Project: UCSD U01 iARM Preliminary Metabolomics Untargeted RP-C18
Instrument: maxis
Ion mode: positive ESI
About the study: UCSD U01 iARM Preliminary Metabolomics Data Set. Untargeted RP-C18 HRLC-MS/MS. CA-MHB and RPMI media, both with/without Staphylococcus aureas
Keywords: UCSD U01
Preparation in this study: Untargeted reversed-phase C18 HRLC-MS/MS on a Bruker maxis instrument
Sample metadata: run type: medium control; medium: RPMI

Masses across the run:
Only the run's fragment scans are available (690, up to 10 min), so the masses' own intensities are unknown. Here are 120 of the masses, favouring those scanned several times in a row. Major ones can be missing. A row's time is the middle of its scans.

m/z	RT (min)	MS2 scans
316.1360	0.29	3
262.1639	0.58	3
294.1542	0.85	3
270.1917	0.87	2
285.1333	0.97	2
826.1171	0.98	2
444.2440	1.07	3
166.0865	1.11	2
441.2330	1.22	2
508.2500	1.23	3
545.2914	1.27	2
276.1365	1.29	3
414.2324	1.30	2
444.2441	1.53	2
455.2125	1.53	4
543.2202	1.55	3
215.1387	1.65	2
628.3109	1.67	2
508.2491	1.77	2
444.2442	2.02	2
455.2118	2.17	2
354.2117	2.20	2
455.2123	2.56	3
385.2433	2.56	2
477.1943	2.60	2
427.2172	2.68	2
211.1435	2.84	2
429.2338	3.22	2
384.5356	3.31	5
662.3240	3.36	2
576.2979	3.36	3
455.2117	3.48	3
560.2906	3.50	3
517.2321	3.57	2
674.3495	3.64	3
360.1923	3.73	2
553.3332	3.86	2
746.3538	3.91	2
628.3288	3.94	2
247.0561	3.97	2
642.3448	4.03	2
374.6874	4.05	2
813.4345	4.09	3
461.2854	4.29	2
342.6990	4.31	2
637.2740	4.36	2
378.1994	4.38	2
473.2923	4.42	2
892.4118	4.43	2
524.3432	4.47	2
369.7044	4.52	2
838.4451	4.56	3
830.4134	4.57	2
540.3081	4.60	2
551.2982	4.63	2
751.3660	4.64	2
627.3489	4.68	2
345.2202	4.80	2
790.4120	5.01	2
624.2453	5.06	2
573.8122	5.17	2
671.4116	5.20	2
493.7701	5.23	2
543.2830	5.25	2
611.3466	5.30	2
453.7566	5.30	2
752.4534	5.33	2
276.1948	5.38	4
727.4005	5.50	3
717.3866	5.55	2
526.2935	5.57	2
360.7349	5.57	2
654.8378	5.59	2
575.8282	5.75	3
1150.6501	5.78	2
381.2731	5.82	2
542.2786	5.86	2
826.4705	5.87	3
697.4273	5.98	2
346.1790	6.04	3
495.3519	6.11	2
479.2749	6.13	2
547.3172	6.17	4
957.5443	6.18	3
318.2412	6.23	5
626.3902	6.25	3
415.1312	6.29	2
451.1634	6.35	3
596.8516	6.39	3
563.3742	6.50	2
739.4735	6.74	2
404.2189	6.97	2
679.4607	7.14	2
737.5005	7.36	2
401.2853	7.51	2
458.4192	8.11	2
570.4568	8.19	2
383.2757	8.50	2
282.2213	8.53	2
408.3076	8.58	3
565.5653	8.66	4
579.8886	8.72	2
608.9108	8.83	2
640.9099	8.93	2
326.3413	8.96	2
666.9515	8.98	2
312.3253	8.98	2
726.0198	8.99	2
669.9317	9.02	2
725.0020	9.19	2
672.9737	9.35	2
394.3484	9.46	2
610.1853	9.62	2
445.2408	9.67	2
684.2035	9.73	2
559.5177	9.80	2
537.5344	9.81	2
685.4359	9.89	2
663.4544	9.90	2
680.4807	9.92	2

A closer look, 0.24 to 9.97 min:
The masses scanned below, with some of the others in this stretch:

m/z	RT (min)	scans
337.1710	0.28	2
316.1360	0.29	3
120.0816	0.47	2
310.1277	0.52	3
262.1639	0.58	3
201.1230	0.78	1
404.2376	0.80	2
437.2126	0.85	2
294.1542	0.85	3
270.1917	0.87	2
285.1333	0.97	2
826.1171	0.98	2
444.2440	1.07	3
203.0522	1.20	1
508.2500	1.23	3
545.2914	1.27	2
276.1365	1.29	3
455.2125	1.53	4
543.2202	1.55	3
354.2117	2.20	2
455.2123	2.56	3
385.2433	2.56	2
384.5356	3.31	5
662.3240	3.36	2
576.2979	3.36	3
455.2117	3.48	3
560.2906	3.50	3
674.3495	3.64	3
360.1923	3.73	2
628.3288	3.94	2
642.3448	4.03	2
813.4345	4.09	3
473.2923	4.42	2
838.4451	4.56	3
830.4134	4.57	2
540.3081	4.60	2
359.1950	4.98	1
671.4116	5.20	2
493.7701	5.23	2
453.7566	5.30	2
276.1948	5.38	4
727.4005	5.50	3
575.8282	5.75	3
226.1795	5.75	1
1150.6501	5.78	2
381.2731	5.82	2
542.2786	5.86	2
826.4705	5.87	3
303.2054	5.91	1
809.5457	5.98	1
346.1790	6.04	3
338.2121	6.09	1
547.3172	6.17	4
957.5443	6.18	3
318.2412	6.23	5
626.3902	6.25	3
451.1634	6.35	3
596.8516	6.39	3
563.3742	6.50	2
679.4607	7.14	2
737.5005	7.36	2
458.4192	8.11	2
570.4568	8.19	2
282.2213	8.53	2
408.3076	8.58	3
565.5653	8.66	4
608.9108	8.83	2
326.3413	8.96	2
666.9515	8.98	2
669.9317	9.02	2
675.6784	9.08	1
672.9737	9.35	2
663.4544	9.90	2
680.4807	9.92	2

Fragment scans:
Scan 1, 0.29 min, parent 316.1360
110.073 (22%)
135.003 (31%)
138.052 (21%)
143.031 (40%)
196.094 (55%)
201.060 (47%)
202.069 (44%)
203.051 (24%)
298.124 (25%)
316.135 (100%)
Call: [M+Na]+ of C12H23NO7; a weak lead is CC(C)CC(NC(C=O)C(O)C(O)C(O)CO)C(=O)O or something close to it. This scan alone may not settle the call. Confidence 0.62.
Peaks:
- 138.052: C5H9NNaO2+ (C7H14O5 lost)
- 143.031: C4H8NaO4+ (C8H15NO3 lost)
- 196.094: C8H15NNaO3+ (C4H8O4 lost)
- 202.069: C6H13NNaO5+ (C6H10O2 lost)
- 203.051: C6H12NaO6+ (C6H11NO lost)
- 316.135: C12H23NNaO7+ (precursor)
Ranked candidates for C12H23NO7 [M+Na]+:
- CC(C)CC(NC(C=O)C(O)C(O)C(O)CO)C(=O)O, p=0.22
- CCC(C)C(NC(C=O)C(O)C(O)C(O)CO)C(=O)O (in silico), p=0.04
- not listed, p=0.74

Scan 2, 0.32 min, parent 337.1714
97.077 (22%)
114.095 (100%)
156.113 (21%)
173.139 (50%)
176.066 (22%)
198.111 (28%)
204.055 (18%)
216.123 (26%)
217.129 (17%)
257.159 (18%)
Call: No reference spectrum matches. No formula scored well. Fragments with one fitting formula: 97.077 C5H9N2+.

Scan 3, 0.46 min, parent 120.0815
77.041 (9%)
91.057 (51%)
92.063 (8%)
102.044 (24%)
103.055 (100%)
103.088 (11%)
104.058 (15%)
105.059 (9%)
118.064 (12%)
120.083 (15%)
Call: Ion formula C8H10N+; adduct and structure open. This scan alone may not settle the call.

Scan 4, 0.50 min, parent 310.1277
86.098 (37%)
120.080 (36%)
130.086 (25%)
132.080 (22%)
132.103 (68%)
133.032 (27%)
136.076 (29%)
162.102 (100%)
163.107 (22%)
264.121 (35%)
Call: Tentative composition C15H20NO6+. Confidence 0.57.
Peaks:
- 86.098: C5H12N+
- 120.080: C8H10N+ (C7H10O6 lost)
- 130.086: C6H12NO2+ (C9H8O4 lost)
- 132.080: C9H10N+ (C6H10O6 lost)
- 132.103: C6H14NO2+ (C9H6O4 lost)
- 136.076: C8H10NO+ (C7H10O5 lost)

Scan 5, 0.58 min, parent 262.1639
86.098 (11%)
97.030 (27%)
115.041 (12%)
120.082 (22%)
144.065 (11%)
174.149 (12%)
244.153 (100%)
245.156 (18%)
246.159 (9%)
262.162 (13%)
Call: Ion C12H24NO5+, likely [M+H]+ of C12H23NO5; structure open. Confidence 0.92. Likely class: Organooxygen compounds. This scan alone may not settle the call.
Peaks:
- 86.098: C5H12N+ (C7H12O5 lost)
- 97.030: C5H5O2+
- 115.041: C5H7O3+ (C7H17NO2 lost)
- 120.082: C8H10N+
- 144.065: C6H10NO3+ (C6H14O2 lost)
- 174.149: C9H20NO2+ (C3H4O3 lost)
- 244.153: C12H22NO4+ (H2O lost)
Ranked candidates for C12H23NO5 [M+H]+:
- OC1COC(O)(CNC2CCCCC2)C(O)C1O (in silico), p=0.04
- 3-(cyclohexylamino)-6-(hydroxymethyl)oxane-2,4,5-triol, OCC1OC(O)C(NC2CCCCC2)C(O)C1O, p=0.03
- OCC1OC(O)(CNC2CCCCC2)C(O)C1O (in silico), p=0.03
- 2-(cyclohexylamino)-6-(hydroxymethyl)oxane-3,4,5-triol, OCC1OC(NC2CCCCC2)C(O)C(O)C1O, p=0.03
- 2-(cyclohexylamino)-2-(hydroxymethyl)oxane-3,4,5-triol, OCC1(NC2CCCCC2)OCC(O)C(O)C1O, p=0.03
- not listed, p=0.84

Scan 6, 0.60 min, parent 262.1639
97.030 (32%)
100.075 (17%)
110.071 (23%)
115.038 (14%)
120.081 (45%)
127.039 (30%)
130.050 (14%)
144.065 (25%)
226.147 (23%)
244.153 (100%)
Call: Ion C12H24NO5+, likely [M+H]+ of C12H23NO5; structure open. Confidence 0.91. Likely class: Organooxygen compounds. This scan alone may not settle the call.
Peaks:
- 97.030: C5H5O2+
- 100.075: C5H10NO+ (C7H14O4 lost)
- 120.081: C8H10N+
- 127.039: C6H7O3+
- 130.050: C5H8NO3+ (C7H16O2 lost)
- 144.065: C6H10NO3+ (C6H14O2 lost)
- 226.147: C12H20NO3+ (2 H2O lost)
- 244.153: C12H22NO4+ (H2O lost)
Ranked candidates for C12H23NO5 [M+H]+:
- OC1COC(O)(CNC2CCCCC2)C(O)C1O (in silico), p=0.04
- 3-(cyclohexylamino)-6-(hydroxymethyl)oxane-2,4,5-triol, OCC1OC(O)C(NC2CCCCC2)C(O)C1O, p=0.03
- OCC1OC(O)(CNC2CCCCC2)C(O)C1O (in silico), p=0.03
- 2-(cyclohexylamino)-6-(hydroxymethyl)oxane-3,4,5-triol, OCC1OC(NC2CCCCC2)C(O)C(O)C1O, p=0.03
- 2-(cyclohexylamino)-2-(hydroxymethyl)oxane-3,4,5-triol, OCC1(NC2CCCCC2)OCC(O)C(O)C1O, p=0.03
- not listed, p=0.84

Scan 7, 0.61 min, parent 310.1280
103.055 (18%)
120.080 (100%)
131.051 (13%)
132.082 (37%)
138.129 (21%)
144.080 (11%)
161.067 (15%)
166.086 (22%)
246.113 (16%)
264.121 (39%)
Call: Tentative composition C15H20NO6+. Confidence 0.81.
Peaks:
- 103.055: C8H7+
- 120.080: C8H10N+ (C7H10O6 lost)
- 131.051: C9H7O+ (C6H13NO5 lost)
- 132.082: C9H10N+ (C6H10O6 lost)
- 138.129: C9H16N+ (C6H4O6 lost)
- 144.080: C10H10N+ (C5H10O6 lost)
- 166.086: C9H12NO2+ (C6H8O4 lost)
- 246.113: C14H16NO3+ (CH2O2 + H2O lost)
Ranked candidates for C15H19NO6 [M+H]+:
- CC(O)C(=O)NC(Cc1ccccc1)C(=O)OC(C)C(=O)O, p=0.14
- not listed, p=0.86

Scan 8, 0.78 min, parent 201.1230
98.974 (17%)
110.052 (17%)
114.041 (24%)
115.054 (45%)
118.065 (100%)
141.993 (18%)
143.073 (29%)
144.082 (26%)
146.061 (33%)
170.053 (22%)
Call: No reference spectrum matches. Candidate ion formulas, none certain: C9H17N2O3+, score 0.10.

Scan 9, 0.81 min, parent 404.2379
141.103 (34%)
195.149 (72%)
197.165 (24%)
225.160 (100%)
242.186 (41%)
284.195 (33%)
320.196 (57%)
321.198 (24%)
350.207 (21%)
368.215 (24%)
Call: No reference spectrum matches. Candidate ion formulas, none certain: C22H34N3O2S+, score 0.15. Precursor loses 3 H2O to 350.207, C6H10O5 to 242.186.

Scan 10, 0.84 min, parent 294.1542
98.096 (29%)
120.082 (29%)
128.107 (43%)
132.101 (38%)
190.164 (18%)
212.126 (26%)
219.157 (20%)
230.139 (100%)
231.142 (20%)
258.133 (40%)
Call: Ion C12H24NO7+, likely [M+H]+ of C12H23NO7; structure open. Confidence 0.86.
Peaks:
- 98.096: C6H12N+ (C6H12O7 lost)
- 120.082: C8H10N+
- 128.107: C7H14NO+ (C5H10O6 lost)
- 132.101: C6H14NO2+ (C6H10O5 lost)
- 230.139: C11H20NO4+ (CH2O2 + H2O lost)
- 258.133: C12H20NO5+ (2 H2O lost)
Ranked candidates for C12H23NO7 [M+H]+:
- CC(C)(C)C(N)C(=O)OCC(=O)C(O)C(O)C(O)CO, p=0.32
- not listed, p=0.68

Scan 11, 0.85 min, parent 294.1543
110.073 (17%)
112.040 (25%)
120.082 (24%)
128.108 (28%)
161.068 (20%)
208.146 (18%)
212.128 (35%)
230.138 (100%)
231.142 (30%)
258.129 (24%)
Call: Ion C12H24NO7+, likely [M+H]+ of C12H23NO7; structure open. Confidence 0.83.
Peaks:
- 112.040: C5H6NO2+
- 120.082: C8H10N+
- 128.108: C7H14NO+ (C5H10O6 lost)
- 212.128: C11H18NO3+
- 230.138: C11H20NO4+ (CH2O2 + H2O lost)
Ranked candidates for C12H23NO7 [M+H]+:
- CC(C)CC(NC(C=O)C(O)C(O)C(O)CO)C(=O)O, p=0.22
- CC(C)CC(NCC(=O)C(O)C(O)C(O)CO)C(=O)O, p=0.03
- not listed, p=0.75

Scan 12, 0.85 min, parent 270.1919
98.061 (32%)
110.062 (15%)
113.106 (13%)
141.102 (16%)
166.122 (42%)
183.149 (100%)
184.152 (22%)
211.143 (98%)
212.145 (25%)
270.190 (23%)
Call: [M+H]+ of C12H23N5O2; a weak lead is cyclo(L-Leu-Arg), CC(C)CC1NC(=O)C(CCCNC(=N)N)NC1=O or something close to it. Confidence 0.59. Likely class: Carboxylic acids and derivatives.
Peaks:
- 98.061: C5H8NO+ (C7H16N4O lost)
- 110.062: C6H8NO+ (C6H16N4O lost)
- 141.102: C7H13N2O+ (C5H11N3O lost)
- 183.149: C10H19N2O+ (C2H5N3O lost)
- 270.190: C12H24N5O2+ (precursor)

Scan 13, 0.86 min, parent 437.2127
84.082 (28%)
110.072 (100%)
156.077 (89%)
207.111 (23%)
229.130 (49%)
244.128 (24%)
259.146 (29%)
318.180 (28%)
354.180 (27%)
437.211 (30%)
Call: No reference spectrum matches. No formula scored well. Fragments with one fitting formula: 84.082 C5H10N+.

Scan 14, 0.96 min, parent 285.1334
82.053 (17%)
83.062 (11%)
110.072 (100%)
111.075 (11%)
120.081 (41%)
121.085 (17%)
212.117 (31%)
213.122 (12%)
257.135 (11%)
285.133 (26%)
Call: Tentative composition C15H17N4O2+. Confidence 0.58.
Peaks:
- 83.062: C4H7N2+
- 110.072: C5H8N3+ (C10H9NO2 lost)
- 120.081: C8H10N+ (C7H7N3O2 lost)
- 212.117: C13H14N3+ (C2H3NO2 lost)
- 285.133: C15H17N4O2+ (precursor)
Ranked candidates for C15H16N4O2 [M+H]+:
- CYCLO(-HIS-PHE), O=C1NC(Cc2cnc[nH]2)C(=O)NC1Cc1ccccc1, p=0.48
- not listed, p=0.52

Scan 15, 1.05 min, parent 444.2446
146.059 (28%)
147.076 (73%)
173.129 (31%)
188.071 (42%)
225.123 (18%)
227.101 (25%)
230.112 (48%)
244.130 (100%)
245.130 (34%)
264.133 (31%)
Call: Ion C19H34N5O7+, likely [M+H]+ of C19H33N5O7; structure open. This scan alone may not settle the call. Confidence 0.87.
Peaks:
- 147.076: C5H11N2O3+
- 173.129: C8H17N2O2+
- 188.071: C11H10NO2+
- 225.123: C11H17N2O3+
- 227.101: C5H15N4O6+
- 244.130: C10H18N3O4+

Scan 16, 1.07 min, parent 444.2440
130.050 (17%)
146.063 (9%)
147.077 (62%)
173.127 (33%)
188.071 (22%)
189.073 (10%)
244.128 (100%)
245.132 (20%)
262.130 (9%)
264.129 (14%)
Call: Ion C19H34N5O7+, likely [M+H]+ of C19H33N5O7; structure open. This scan alone may not settle the call. Confidence 0.85.
Peaks:
- 130.050: C5H8NO3+
- 147.077: C5H11N2O3+
- 188.071: C11H10NO2+
- 262.130: C11H20NO6+ (C8H14N4O lost)
- 264.129: C8H18N5O5+ (C11H16O2 lost)
Ranked candidates for C19H33N5O7 [M+H]+:
- CCC(C)C(NC(=O)C(N)CO)C(=O)N1CCCC1C(=O)NC(CCC(N)=O)C(=O)O (in silico), p=0.06
- CC(C)CC(NC(=O)C(N)CO)C(=O)N1CCCC1C(=O)NC(CCC(N)=O)C(=O)O (in silico), p=0.04
- not listed, p=0.90

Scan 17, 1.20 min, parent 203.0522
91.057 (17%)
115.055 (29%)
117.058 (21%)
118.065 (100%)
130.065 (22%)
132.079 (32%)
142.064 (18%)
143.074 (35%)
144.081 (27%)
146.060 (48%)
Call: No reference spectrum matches. No formula scored well.

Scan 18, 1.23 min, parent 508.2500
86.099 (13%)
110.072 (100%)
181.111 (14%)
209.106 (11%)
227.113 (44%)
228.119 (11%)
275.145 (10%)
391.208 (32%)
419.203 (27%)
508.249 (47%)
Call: Ion C22H34N7O7+, likely [M+H]+ of C22H33N7O7; structure open. This scan alone may not settle the call. Confidence 0.82.
Peaks:
- 86.099: C5H12N+
- 110.072: C5H8N3+
- 391.208: C18H27N6O4+ (C4H7NO3 lost)
- 419.203: C19H27N6O5+ (C3H7NO2 lost)
- 508.249: C22H34N7O7+ (precursor)
Ranked candidates for C22H33N7O7 [M+H]+:
- CCC(C)C(NC(=O)CNC(=O)C1CCC(=O)N1)C(=O)NC(Cc1cnc[nH]1)C(=O)NC(C)C(=O)O (in silico), p=0.17
- not listed, p=0.83

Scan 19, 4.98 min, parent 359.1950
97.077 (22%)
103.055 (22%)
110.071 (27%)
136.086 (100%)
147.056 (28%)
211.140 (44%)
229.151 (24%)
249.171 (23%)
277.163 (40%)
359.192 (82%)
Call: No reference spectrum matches. No formula scored well. Fragments with one fitting formula: 97.077 C5H9N2+.

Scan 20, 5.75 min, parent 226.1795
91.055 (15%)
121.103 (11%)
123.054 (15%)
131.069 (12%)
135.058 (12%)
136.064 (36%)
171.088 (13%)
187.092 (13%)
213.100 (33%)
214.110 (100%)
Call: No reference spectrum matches. No formula scored well.

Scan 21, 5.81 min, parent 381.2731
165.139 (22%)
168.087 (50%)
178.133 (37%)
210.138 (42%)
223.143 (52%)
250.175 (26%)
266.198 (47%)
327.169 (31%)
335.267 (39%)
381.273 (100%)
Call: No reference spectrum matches. No formula scored well. Precursor loses CH2O2 to 335.267.

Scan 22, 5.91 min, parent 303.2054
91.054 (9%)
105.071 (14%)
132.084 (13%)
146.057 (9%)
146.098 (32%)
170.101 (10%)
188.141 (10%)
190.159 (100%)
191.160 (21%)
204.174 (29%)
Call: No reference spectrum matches. Candidate ion formulas, none certain: C18H27N2O2+, score 0.22.

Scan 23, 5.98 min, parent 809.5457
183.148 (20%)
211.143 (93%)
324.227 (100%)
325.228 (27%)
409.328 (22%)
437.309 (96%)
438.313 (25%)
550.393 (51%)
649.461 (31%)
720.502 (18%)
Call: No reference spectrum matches. No formula scored well.

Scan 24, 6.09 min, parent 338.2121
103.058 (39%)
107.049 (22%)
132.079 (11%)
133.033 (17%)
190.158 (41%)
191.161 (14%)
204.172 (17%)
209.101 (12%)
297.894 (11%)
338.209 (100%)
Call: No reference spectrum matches. No formula scored well.

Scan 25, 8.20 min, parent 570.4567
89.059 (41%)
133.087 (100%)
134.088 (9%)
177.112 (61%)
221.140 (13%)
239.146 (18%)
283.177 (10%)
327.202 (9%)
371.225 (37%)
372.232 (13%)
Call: Ion C29H64NO9+, likely [M+NH4]+ of C29H60O9; structure open. Confidence 0.90. Likely class: Organooxygen compounds. This scan alone may not settle the call.
Peaks:
- 89.059: C4H9O2+
- 133.087: C6H13O3+
- 177.112: C8H17O4+
- 221.140: C10H21O5+
- 239.146: C17H19O+
- 283.177: C12H27O7+
- 327.202: C14H31O8+
- 371.225: C16H35O9+ (C13H29N lost)
Ranked candidates for C29H60O9 [M+NH4]+:
- CCCCCCCCCCCC(C)OCCOCCOCCOCCOCCOCCOCCOCCO, p=0.23
- CCCCCCCCCCCCCOCCOCCOCCOCCOCCOCCOCCOCCO, p=0.13
- CCCCCCCCCCC(CC)OCCOCCOCCOCCOCCOCCOCCOCCO (in silico), p=0.03
- CCCCCCC(CCCCCC)OCCOCCOCCOCCOCCOCCOCCOCCO (in silico), p=0.03
- not listed, p=0.58

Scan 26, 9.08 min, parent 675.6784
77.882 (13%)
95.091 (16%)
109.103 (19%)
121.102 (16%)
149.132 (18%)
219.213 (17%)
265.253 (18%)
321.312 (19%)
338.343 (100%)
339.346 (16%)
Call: Tentatively the lipid FA 22:1 amide (C22H43NO, [2M+H]+). Another ion of the same compound would help confirm this. Confidence 0.76.
Peaks:
- 109.103: C8H13+
- 121.102: C9H13+
- 149.132: C11H17+
- 219.213: C16H27+
- 265.253: C18H33O+
- 338.343: C22H44NO+

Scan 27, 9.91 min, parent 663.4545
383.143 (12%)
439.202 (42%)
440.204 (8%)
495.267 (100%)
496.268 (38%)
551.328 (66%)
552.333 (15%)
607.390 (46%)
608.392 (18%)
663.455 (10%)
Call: Tris(2,4-di-tert-butylphenyl)phosphate, C42H63O4P, [M+H]+, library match (level 2). SMILES c1cc(C(C)(C)C)cc(C(C)(C)C)c1OP(=O)(Oc1ccc(C(C)(C)C)cc1C(C)(C)C)Oc1ccc(C(C)(C)C)cc1C(C)(C)C. (Organic acids and derivatives / Organic phosphoric acids and derivatives).
Peaks:
- 383.143: C22H24O4P+
- 439.202: C26H32O4P+
- 495.267: C30H40O4P+ (C12H24 lost)
- 551.328: C34H48O4P+ (C8H16 lost)
- 607.390: C38H56O4P+ (C4H8 lost)
- 663.455: C42H64O4P+ (precursor)

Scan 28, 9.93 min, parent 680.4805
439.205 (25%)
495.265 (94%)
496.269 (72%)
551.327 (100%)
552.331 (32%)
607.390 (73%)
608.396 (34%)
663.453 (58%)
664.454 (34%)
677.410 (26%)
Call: Comes out with scan 27, and together they fit one molecule, C42H63O4P, as [M+H]+ there and [M+NH4]+ here. So this ion is probably C42H67NO4P+.
Peaks:
- 439.205: C26H32O4P+
- 495.265: C30H40O4P+ (C12H27N lost)
- 496.269: C29H39NO4P+ (C13H28 lost)
- 551.327: C34H48O4P+ (C8H19N lost)
- 607.390: C38H56O4P+ (C4H11N lost)
- 663.453: C42H64O4P+ (NH3 lost)
- 664.454: C41H63NO4P+ (CH4 lost)

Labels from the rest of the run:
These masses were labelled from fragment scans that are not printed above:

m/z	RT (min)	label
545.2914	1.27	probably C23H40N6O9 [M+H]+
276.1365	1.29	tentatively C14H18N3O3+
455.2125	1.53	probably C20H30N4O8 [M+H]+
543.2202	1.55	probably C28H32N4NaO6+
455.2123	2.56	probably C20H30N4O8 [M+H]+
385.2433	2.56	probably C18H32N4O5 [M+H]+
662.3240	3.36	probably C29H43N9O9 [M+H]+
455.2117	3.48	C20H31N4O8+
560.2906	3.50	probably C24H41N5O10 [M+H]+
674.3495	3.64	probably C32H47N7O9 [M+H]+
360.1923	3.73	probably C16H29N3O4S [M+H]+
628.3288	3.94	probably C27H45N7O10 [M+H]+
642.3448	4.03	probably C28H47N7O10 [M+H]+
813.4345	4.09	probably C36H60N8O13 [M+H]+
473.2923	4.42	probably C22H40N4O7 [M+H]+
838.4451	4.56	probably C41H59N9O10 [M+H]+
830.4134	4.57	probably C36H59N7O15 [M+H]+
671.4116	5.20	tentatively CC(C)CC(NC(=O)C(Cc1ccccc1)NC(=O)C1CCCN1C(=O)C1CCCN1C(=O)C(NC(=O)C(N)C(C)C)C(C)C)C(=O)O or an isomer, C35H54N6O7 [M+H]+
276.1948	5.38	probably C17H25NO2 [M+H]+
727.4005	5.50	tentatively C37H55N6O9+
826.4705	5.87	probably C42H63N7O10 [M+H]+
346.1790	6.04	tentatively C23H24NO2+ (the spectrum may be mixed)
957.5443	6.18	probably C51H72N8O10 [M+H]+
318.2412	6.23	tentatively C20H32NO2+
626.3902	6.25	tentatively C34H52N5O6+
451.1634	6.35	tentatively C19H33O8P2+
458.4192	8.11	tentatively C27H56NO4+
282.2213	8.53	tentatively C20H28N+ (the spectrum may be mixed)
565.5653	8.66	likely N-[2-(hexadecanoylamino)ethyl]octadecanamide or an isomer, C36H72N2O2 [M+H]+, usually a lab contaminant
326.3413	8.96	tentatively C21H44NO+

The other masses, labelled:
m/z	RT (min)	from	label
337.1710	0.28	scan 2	no label
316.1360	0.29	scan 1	tentatively CC(C)CC(NC(C=O)C(O)C(O)C(O)CO)C(=O)O or an isomer, C12H23NO7 [M+Na]+
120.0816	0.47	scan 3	probably C8H10N+
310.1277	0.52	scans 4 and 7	tentatively C15H20NO6+
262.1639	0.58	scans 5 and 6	probably C12H23NO5 [M+H]+
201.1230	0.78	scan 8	no label
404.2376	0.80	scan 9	no label
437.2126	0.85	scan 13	no label
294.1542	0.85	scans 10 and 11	probably C12H23NO7 [M+H]+
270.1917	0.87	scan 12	tentatively cyclo(L-Leu-Arg) or an isomer, C12H23N5O2 [M+H]+
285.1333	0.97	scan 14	tentatively C15H17N4O2+
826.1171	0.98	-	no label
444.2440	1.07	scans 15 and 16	probably C19H33N5O7 [M+H]+
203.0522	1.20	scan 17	no label
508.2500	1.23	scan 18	probably C22H33N7O7 [M+H]+
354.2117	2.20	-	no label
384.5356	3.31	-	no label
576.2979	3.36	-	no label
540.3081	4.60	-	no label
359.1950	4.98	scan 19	no label
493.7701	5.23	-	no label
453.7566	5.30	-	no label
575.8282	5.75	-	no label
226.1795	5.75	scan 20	no label
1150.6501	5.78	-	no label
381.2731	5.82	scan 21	no label
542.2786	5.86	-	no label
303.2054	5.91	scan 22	no label
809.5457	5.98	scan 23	no label
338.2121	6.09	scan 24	no label
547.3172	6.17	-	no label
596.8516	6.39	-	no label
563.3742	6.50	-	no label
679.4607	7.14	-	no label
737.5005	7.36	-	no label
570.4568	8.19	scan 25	probably C29H60O9 [M+NH4]+
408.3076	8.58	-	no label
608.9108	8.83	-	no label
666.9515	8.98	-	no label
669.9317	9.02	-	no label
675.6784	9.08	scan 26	tentatively FA 22:1 amide, C22H43NO [2M+H]+, usually a lab contaminant
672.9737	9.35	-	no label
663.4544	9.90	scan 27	putatively Tris(2,4-di-tert-butylphenyl)phosphate, C42H63O4P [M+H]+, usually a lab contaminant
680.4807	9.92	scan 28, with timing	probably [M+NH4]+ of the molecule that gives 663.4544 (putatively Tris(2,4-di-tert-butylphenyl)phosphate), usually a lab contaminant

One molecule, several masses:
- At 9.90 min, 2 masses probably come from one molecule, putatively Tris(2,4-di-tert-butylphenyl)phosphate (C42H63O4P), usually a lab contaminant: 663.4544 [M+H]+ and 680.4807 [M+NH4]+.